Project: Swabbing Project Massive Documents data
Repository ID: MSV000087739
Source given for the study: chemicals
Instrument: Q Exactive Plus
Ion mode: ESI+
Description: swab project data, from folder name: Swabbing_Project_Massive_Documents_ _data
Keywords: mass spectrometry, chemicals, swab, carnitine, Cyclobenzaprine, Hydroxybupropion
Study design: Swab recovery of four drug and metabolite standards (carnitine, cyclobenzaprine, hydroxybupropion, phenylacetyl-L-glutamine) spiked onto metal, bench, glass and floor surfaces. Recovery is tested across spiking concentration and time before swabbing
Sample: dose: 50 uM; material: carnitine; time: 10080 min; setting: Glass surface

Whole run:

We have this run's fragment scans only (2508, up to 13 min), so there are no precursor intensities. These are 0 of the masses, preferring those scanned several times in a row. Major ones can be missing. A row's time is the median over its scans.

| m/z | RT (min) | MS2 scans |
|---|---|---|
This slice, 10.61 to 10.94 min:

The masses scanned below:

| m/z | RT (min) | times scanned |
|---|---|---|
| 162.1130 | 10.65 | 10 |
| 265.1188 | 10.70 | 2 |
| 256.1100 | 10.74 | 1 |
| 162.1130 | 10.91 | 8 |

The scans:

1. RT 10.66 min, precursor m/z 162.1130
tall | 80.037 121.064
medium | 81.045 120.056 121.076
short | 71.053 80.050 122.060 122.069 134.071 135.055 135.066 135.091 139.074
Tentative composition C7H16NO3+. This scan alone may not settle the call. Some main peaks are unassigned, so the spectrum may be mixed.

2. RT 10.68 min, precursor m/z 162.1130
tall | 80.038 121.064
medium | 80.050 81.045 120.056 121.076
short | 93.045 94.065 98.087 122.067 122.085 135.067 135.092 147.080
Composition C7H16NO3+; not identified further. This scan alone may not settle the call. Some main peaks are unassigned, so the spectrum may be mixed.

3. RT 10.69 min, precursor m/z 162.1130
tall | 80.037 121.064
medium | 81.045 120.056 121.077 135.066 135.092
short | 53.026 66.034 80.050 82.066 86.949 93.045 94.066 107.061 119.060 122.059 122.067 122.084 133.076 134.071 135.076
Composition C7H16NO3+; not identified further. This scan alone may not settle the call. Some main peaks are unassigned, so the spectrum may be mixed.

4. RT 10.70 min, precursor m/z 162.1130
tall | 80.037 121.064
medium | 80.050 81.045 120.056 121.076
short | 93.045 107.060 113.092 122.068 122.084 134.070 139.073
Composition C7H16NO3+; not identified further. This scan alone may not settle the call. Some main peaks are unassigned, so the spectrum may be mixed.

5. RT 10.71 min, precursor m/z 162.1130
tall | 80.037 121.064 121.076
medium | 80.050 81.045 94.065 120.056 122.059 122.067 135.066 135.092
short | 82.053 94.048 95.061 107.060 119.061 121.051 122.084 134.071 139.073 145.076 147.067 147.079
Composition C7H16NO3+; not identified further. This scan alone may not settle the call.

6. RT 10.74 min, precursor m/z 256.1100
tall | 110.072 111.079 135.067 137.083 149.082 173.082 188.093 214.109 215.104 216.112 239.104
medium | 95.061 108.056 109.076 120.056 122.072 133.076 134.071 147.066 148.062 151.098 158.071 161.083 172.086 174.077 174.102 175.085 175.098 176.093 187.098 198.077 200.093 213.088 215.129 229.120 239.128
Fragments with one fitting formula: 133.076 C8H9N2+, 109.076 C6H9N2+, 95.061 C5H7N2+. Candidate ion formulas, none certain: C14H14N3O2+, score 0.12.

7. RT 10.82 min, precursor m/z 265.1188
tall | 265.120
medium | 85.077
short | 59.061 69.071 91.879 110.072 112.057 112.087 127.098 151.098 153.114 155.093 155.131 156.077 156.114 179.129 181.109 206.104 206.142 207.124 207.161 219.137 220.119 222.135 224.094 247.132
Tentative composition C13H17N2O4+. This scan alone may not settle the call. Estimated probability 0.77.
Peak assignments: 265.120 C13H17N2O4+ (precursor) | 207.124 C12H17NO2+• | 206.104 C11H14N2O2+• | 181.109 C10H15NO2+• | 85.077 C4H9N2+ (loss of C9H8O4) | 69.071 C5H9+ (loss of C8H8N2O4) | 59.061 C2H7N2+
Possible structures for C13H16N2O4 [M+H]+ (probability): 2-hydroxy-5-(2-piperazin-2-ylacetyl)benzoic acid, O=C(CC1CNCCN1)c1ccc(O)c(C(=O)O)c1: 0.10 | something else: 0.90

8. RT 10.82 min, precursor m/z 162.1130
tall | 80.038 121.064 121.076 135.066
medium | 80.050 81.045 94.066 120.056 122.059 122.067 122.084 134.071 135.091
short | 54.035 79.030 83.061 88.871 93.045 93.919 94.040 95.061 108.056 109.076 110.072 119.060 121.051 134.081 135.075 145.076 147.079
Composition C7H16NO3+; not identified further. This scan alone may not settle the call. Some main peaks are unassigned, so the spectrum may be mixed.

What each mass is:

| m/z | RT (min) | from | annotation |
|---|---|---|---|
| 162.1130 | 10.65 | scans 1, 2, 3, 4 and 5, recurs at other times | tentatively C7H16NO3+ (the spectrum may be mixed) (perhaps background, or a peak's tail) |
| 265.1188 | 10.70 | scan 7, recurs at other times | tentatively C13H17N2O4+ (perhaps background, or a peak's tail) |
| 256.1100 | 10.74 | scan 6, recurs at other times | unassigned (perhaps background, or a peak's tail) |
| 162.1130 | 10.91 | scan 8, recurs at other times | probably C7H16NO3+ (the spectrum may be mixed) (perhaps background, or a peak's tail) |